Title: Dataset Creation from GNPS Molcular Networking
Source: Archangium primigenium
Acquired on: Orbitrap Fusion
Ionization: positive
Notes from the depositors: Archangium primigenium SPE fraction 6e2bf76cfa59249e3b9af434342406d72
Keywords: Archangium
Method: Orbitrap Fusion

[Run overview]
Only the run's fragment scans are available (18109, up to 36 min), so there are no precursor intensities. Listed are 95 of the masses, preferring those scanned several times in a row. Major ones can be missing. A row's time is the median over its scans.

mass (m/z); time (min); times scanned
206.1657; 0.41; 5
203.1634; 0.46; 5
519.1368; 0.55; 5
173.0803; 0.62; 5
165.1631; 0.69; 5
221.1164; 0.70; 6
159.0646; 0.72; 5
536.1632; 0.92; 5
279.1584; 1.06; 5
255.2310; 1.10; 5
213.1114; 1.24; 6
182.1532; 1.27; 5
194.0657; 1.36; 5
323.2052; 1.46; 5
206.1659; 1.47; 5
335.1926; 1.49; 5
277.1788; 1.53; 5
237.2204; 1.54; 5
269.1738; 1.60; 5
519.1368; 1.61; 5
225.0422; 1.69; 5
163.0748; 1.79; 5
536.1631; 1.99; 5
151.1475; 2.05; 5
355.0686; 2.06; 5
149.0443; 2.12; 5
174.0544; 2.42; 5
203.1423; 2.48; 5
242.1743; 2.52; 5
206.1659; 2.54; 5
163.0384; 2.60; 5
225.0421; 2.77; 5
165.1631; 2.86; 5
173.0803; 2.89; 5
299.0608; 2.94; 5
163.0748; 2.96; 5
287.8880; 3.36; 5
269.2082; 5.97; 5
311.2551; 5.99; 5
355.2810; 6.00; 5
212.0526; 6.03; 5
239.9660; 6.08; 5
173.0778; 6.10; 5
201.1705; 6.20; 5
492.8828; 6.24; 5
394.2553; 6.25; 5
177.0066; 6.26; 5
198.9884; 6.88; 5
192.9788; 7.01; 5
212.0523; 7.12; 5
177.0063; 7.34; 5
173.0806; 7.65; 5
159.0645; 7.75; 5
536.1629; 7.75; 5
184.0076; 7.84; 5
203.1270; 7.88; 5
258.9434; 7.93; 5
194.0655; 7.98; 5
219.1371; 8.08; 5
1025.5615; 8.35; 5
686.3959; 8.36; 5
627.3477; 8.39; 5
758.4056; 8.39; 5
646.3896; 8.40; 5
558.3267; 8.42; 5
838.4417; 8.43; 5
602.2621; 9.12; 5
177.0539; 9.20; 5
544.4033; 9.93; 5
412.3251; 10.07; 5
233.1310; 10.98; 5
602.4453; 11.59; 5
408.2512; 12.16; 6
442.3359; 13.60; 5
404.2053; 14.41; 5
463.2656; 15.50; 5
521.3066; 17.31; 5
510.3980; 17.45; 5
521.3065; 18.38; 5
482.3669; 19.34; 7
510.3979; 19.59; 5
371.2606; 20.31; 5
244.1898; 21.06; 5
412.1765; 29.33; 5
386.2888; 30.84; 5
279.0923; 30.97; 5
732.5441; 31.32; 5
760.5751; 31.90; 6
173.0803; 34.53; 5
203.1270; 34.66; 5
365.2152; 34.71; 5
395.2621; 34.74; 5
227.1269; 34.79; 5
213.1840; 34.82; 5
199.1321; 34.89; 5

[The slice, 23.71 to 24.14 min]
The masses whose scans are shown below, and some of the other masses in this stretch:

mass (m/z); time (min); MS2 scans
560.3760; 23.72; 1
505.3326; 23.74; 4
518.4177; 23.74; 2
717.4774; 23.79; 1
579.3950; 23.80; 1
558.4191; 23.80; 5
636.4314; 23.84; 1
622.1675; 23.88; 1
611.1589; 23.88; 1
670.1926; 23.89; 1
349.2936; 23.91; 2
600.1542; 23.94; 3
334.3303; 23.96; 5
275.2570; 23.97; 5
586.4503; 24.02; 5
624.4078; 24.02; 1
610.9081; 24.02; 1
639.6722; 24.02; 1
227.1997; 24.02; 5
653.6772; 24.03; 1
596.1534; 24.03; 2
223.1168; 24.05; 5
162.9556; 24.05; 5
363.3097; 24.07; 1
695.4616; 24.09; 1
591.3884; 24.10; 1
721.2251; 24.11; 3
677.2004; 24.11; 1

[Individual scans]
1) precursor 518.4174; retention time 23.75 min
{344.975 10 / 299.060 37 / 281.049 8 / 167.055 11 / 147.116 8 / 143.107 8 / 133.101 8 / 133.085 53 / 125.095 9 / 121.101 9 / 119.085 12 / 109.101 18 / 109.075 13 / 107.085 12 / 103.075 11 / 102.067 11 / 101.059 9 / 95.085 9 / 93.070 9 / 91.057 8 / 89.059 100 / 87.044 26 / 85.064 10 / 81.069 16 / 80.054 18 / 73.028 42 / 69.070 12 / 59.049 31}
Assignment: Likely formula C32H52O4 ([M+NH4]+, ion C32H56NO4+). Estimated probability 0.90.
Peaks:
147.116 C11H15+
143.107 C8H15O2+
125.095 C8H13O+
121.101 C9H13+
119.085 C9H11+
109.101 C8H13+
107.085 C8H11+
103.075 C5H11O2+
101.059 C5H9O2+
95.085 C7H11+
93.070 C7H9+
87.044 C4H7O2+
85.064 C5H9O+
81.069 C6H9+
73.028 C3H5O2+
69.070 C5H9+
59.049 C3H7O+

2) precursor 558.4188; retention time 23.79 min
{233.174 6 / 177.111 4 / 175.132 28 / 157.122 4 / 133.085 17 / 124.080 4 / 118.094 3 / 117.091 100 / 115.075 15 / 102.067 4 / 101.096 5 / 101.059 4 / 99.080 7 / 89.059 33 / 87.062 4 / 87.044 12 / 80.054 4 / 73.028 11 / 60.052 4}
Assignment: Likely formula C27H56O10 ([M+NH4]+, ion C27H60NO10+). Estimated probability 0.96.
Peaks:
233.174 C12H25O4+
177.111 C8H17O4+
175.132 C9H19O3+
157.122 C9H17O2+
117.091 C6H13O2+
115.075 C6H11O2+
101.096 C6H13O+
99.080 C6H11O+
89.059 C4H9O2+
87.044 C4H7O2+
73.028 C3H5O2+

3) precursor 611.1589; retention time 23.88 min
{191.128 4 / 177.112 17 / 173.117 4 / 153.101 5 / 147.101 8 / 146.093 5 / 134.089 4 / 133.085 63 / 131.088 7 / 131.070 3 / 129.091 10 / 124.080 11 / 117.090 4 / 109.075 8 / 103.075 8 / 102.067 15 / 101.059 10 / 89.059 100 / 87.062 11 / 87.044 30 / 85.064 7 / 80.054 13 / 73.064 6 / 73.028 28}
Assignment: Precursor ion composition C27H31O16+; no structure assigned.
Peaks:
177.112 C8H17O4+
147.101 C7H15O3+
129.091 C7H13O2+
117.090 C6H13O2+
103.075 C5H11O2+
101.059 C5H9O2+
89.059 C4H9O2+
87.044 C4H7O2+
85.064 C5H9O+
73.064 C4H9O+
73.028 C3H5O2+

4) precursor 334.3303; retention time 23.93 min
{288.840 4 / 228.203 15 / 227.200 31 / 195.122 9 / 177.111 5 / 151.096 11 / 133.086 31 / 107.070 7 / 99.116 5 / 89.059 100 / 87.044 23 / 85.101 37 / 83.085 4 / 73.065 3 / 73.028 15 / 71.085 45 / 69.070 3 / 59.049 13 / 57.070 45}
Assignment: Likely formula C19H40O3 ([M+NH4]+, ion C19H44NO3+). Estimated probability 0.80.
Peaks:
107.070 C4H11O3+
99.116 C7H15+
87.044 C4H7O2+
85.101 C6H13+
73.028 C3H5O2+
71.085 C5H11+
59.049 C3H7O+
57.070 C4H9+
Chance of each structure for C19H40O3 [M+NH4]+:
2-(2-pentadecoxyethoxy)ethanol, CCCCCCCCCCCCCCCOCCOCCO (0.46)
something else (0.54)

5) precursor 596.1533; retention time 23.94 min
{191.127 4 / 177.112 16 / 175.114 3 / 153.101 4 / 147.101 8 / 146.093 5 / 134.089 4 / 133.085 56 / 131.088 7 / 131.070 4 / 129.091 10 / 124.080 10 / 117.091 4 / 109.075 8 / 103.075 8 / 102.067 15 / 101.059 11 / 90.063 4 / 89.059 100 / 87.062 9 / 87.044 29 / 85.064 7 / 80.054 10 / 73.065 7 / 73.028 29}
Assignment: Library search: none. Tentative formulas, best first: C33H26NO10+ 0.51. If C33H26NO10+: fragment formulas: 131.070 C6H11O3+, 129.091 C7H13O2+, 103.075 C5H11O2+, 101.059 C5H9O2+, 89.059 C4H9O2+, 87.044 C4H7O2+, 85.064 C5H9O+, 73.065 C4H9O+, 73.028 C3H5O2+.

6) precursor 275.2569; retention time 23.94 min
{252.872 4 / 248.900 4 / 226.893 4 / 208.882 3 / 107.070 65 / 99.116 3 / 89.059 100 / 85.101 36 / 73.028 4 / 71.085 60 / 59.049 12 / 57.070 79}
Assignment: [M+H]+ of C16H34O3; probably 2-(2-dodecoxyethoxy)ethanol, CCCCCCCCCCCCOCCOCCO or a near isomer. Estimated probability 0.77. Class: Organooxygen compounds.
Peaks:
107.070 C4H11O3+ (loss of C12H24)
85.101 C6H13+ (loss of C10H22O3)
71.085 C5H11+
59.049 C3H7O+
57.070 C4H9+

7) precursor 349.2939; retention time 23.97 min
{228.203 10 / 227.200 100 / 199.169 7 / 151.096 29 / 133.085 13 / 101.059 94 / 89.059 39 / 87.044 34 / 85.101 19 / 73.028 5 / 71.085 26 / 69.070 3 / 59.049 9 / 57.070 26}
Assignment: Ion formula probably C19H41O5+. Estimated probability 0.84.
Peaks:
151.096 C6H15O4+ (loss of C13H26O)
101.059 C5H9O2+
87.044 C4H7O2+
85.101 C6H13+
73.028 C3H5O2+
71.085 C5H11+
59.049 C3H7O+
57.070 C4H9+

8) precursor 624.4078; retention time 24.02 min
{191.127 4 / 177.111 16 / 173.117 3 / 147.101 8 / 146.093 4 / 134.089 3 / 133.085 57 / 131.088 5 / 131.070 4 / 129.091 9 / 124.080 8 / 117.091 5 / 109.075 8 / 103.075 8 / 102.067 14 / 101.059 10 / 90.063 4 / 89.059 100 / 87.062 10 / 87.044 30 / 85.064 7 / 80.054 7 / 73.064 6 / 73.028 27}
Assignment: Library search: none. Tentative formulas, best first: C34H58NO9+ 0.57. If C34H58NO9+: peaks explained: 147.101 C7H15O3+, 131.070 C6H11O3+, 129.091 C7H13O2+, 117.091 C6H13O2+, 103.075 C5H11O2+, 101.059 C5H9O2+, 87.044 C4H7O2+, 85.064 C5H9O+, 73.064 C4H9O+, 73.028 C3H5O2+.

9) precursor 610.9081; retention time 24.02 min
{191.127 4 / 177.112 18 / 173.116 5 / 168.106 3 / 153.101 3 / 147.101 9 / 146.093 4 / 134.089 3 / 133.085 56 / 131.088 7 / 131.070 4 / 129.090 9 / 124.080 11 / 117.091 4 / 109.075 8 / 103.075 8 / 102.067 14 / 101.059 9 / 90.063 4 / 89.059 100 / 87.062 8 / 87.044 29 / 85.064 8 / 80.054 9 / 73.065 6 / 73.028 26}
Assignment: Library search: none. Formula: undetermined. By mass alone: 147.101 C7H15O3+, 129.090 C7H13O2+, 103.075 C5H11O2+, 101.059 C5H9O2+, 89.059 C4H9O2+, 87.044 C4H7O2+, 85.064 C5H9O+, 73.065 C4H9O+, 73.028 C3H5O2+. Possible markers: 89.059 (polyethylene glycol unit).

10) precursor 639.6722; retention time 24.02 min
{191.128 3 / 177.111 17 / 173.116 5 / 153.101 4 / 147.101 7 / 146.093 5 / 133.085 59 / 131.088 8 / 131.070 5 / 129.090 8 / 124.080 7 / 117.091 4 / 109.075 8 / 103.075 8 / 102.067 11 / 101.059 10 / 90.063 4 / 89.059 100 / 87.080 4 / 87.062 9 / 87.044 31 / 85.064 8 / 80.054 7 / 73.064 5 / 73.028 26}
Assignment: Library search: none. Formula: undetermined. By mass alone: 147.101 C7H15O3+, 129.090 C7H13O2+, 103.075 C5H11O2+, 101.059 C5H9O2+, 89.059 C4H9O2+, 87.044 C4H7O2+, 85.064 C5H9O+, 73.064 C4H9O+, 73.028 C3H5O2+. Possible markers: 89.059 (polyethylene glycol unit).

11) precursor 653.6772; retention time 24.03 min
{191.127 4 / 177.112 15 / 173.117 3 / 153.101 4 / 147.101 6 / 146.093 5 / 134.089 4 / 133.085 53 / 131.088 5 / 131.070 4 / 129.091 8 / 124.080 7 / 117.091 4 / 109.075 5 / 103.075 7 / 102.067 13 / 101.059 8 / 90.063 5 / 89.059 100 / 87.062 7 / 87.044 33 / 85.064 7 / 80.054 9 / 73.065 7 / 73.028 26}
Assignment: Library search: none. Formula: undetermined. By mass alone: 147.101 C7H15O3+, 129.091 C7H13O2+, 103.075 C5H11O2+, 101.059 C5H9O2+, 89.059 C4H9O2+, 87.044 C4H7O2+, 85.064 C5H9O+, 73.065 C4H9O+, 73.028 C3H5O2+. Possible markers: 89.059 (polyethylene glycol unit).

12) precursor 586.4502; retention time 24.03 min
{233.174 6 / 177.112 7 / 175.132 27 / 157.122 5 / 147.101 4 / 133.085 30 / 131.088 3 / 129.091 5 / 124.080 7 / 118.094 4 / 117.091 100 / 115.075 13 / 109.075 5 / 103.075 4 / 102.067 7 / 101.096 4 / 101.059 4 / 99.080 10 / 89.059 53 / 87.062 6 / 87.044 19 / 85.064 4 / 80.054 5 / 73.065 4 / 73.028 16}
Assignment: Ion formula probably C29H64NO10+. Estimated probability 0.52.
Peaks:
233.174 C12H25O4+
177.112 C8H17O4+
175.132 C9H19O3+
157.122 C9H17O2+
129.091 C7H13O2+
117.091 C6H13O2+
115.075 C6H11O2+
101.096 C6H13O+
101.059 C5H9O2+
99.080 C6H11O+
89.059 C4H9O2+
87.044 C4H7O2+
73.028 C3H5O2+

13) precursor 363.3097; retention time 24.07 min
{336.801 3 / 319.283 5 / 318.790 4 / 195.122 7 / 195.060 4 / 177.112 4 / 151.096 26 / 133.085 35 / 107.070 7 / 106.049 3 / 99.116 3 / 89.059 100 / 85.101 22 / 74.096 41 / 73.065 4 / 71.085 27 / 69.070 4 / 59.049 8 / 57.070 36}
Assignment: [M+H]+ of C20H42O5; a weak lead is 2-[2-[2-[2-(5-methylundecoxy)ethoxy]ethoxy]ethoxy]ethanol, CCCCCCC(C)CCCCOCCOCCOCCOCCO or something close to it. Estimated probability 0.52. Class: Organooxygen compounds.
Peaks:
319.283 C18H39O4+ (loss of C2H4O)
195.122 C8H19O5+ (loss of C12H24)
151.096 C6H15O4+
107.070 C4H11O3+
85.101 C6H13+
71.085 C5H11+
69.070 C5H9+
59.049 C3H7O+
57.070 C4H9+

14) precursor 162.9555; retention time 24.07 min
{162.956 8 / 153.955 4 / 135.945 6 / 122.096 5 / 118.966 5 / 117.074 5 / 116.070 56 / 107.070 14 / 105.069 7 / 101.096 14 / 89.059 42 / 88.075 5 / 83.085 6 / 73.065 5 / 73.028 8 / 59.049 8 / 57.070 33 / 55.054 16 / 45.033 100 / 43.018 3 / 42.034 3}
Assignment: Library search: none. Formula: undetermined.

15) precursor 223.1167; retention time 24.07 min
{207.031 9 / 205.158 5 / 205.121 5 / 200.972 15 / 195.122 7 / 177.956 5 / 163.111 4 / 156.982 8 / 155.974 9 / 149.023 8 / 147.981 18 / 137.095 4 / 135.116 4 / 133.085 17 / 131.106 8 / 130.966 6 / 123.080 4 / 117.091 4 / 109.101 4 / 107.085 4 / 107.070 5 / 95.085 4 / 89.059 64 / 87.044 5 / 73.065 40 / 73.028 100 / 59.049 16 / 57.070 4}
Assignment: [M+H]+ of C9H18O6; best candidate, uncertain: 2-[2-[2-(2-hydroxyethoxy)ethoxy]ethoxy]ethyl formate, O=COCCOCCOCCOCCO. Estimated probability 0.50.
Peaks:
195.122 C8H19O5+ (loss of CO)
131.106 C7H15O2+ (loss of C2H4O4)
109.101 C8H13+
107.070 C4H11O3+ (loss of C5H8O3)
95.085 C7H11+
89.059 C4H9O2+ (loss of C5H10O4)
87.044 C4H7O2+ (loss of C5H12O4)
73.065 C4H9O+ (loss of C5H10O5)
73.028 C3H5O2+ (loss of C6H14O4)
59.049 C3H7O+ (loss of C6H12O5)
Chance of each structure for C9H18O6 [M+H]+:
2-[2-[2-(2-hydroxyethoxy)ethoxy]ethoxy]ethyl formate, O=COCCOCCOCCOCCO (0.50)
something else (0.50)

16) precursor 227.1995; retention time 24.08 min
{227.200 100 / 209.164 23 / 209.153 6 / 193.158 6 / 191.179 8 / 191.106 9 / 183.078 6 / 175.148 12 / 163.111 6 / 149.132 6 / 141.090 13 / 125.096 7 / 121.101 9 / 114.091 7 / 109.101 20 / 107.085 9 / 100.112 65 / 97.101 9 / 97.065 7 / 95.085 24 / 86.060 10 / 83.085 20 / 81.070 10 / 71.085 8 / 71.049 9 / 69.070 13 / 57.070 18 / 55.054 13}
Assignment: Likely formula C14H26O2 ([M+H]+, ion C14H27O2+). Estimated probability 0.97.
Peaks:
227.200 C14H27O2+ (precursor)
193.158 C13H21O+
191.179 C14H23+ (loss of 2 H2O)
175.148 C13H19+
149.132 C11H17+
141.090 C8H13O2+ (loss of C6H14)
125.096 C8H13O+ (loss of C6H14O)
121.101 C9H13+
109.101 C8H13+ (loss of C6H14O2)
107.085 C8H11+
97.101 C7H13+ (loss of C7H14O2)
97.065 C6H9O+ (loss of C8H18O)
95.085 C7H11+ (loss of C7H16O2)
83.085 C6H11+ (loss of C8H16O2)
81.070 C6H9+ (loss of C8H18O2)
71.085 C5H11+ (loss of C9H16O2)
71.049 C4H7O+ (loss of C10H20O)
69.070 C5H9+ (loss of C9H18O2)
57.070 C4H9+ (loss of C10H18O2)
55.054 C4H7+ (loss of C10H20O2)

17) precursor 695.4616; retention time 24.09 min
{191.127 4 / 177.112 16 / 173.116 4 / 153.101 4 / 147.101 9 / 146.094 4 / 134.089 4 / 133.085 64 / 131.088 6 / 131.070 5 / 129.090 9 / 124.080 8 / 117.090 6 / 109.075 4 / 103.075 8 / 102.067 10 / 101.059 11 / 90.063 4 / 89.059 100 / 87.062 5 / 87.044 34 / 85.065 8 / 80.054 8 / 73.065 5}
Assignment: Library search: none. Tentative formulas, best first: C39H68O8P+ 0.77. Top candidate: [M+H]+ of C39H67O8P. If C39H68O8P+: peaks explained: 147.101 C7H15O3+, 131.070 C6H11O3+, 129.090 C7H13O2+, 117.090 C6H13O2+, 103.075 C5H11O2+, 101.059 C5H9O2+, 87.044 C4H7O2+, 85.065 C5H9O+, 73.065 C4H9O+.

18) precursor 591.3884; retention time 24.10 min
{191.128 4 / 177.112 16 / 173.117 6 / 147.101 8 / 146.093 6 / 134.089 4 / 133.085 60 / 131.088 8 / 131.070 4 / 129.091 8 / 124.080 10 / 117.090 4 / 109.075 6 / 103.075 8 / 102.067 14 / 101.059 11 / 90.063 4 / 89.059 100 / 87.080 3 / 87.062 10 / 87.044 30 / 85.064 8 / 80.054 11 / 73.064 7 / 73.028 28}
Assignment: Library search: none. Tentative formulas, best first: C34H55O8+ 0.14. By mass alone: 173.117 C9H17O3+, 147.101 C7H15O3+, 129.091 C7H13O2+, 103.075 C5H11O2+, 101.059 C5H9O2+, 89.059 C4H9O2+, 87.044 C4H7O2+, 85.064 C5H9O+, 73.064 C4H9O+, 73.028 C3H5O2+. Possible markers: 89.059 (polyethylene glycol unit).

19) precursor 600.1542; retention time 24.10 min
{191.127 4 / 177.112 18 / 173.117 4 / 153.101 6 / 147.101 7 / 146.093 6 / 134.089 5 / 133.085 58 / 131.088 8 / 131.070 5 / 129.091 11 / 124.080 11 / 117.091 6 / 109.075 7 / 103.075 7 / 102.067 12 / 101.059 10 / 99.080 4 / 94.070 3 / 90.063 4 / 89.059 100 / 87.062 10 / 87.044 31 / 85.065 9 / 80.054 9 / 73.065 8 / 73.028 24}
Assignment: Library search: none. Tentative formulas, best first: C25H30NO16+ 0.82. Top candidate: [M+NH4]+ of C25H26O16. If C25H30NO16+: fragment formulas: 177.112 C8H17O4+, 173.117 C9H17O3+, 147.101 C7H15O3+, 131.070 C6H11O3+, 129.091 C7H13O2+, 117.091 C6H13O2+, 103.075 C5H11O2+, 101.059 C5H9O2+, 89.059 C4H9O2+, 87.044 C4H7O2+, 85.065 C5H9O+, 73.065 C4H9O+, 73.028 C3H5O2+.

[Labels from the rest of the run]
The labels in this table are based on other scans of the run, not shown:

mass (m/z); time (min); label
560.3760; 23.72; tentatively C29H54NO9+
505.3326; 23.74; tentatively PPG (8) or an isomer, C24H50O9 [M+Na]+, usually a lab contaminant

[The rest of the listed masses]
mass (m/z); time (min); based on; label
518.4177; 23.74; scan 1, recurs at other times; probably C32H52O4 [M+NH4]+ (perhaps background, or a peak's tail)
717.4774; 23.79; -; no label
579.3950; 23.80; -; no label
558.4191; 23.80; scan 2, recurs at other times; probably C27H56O10 [M+NH4]+ (perhaps background, or a peak's tail)
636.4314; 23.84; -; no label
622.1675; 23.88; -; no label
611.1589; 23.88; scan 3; C27H31O16+
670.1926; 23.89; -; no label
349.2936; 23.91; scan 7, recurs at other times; tentatively C19H41O5+ (perhaps background, or a peak's tail)
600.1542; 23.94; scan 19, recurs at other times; no label (perhaps background, or a peak's tail)
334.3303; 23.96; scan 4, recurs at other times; probably C19H40O3 [M+NH4]+ (perhaps background, or a peak's tail)
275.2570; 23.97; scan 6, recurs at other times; likely 2-(2-dodecoxyethoxy)ethanol or an isomer, C16H34O3 [M+H]+, usually a lab contaminant (perhaps background, or a peak's tail)
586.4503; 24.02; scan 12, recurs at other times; tentatively C29H64NO10+ (perhaps background, or a peak's tail)
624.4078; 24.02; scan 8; no label
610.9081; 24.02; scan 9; no label
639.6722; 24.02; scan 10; no label
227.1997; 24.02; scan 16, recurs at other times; probably C14H26O2 [M+H]+ (perhaps background, or a peak's tail)
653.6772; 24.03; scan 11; no label
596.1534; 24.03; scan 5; no label
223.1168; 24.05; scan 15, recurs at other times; tentatively 2-[2-[2-(2-hydroxyethoxy)ethoxy]ethoxy]ethyl formate, C9H18O6 [M+H]+, usually a lab contaminant (perhaps background, or a peak's tail)
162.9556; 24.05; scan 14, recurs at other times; no label (perhaps background, or a peak's tail)
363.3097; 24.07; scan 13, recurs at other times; tentatively 2-[2-[2-[2-(5-methylundecoxy)ethoxy]ethoxy]ethoxy]ethanol or an isomer, C20H42O5 [M+H]+, usually a lab contaminant (perhaps background, or a peak's tail)
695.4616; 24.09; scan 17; no label
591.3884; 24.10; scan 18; no label
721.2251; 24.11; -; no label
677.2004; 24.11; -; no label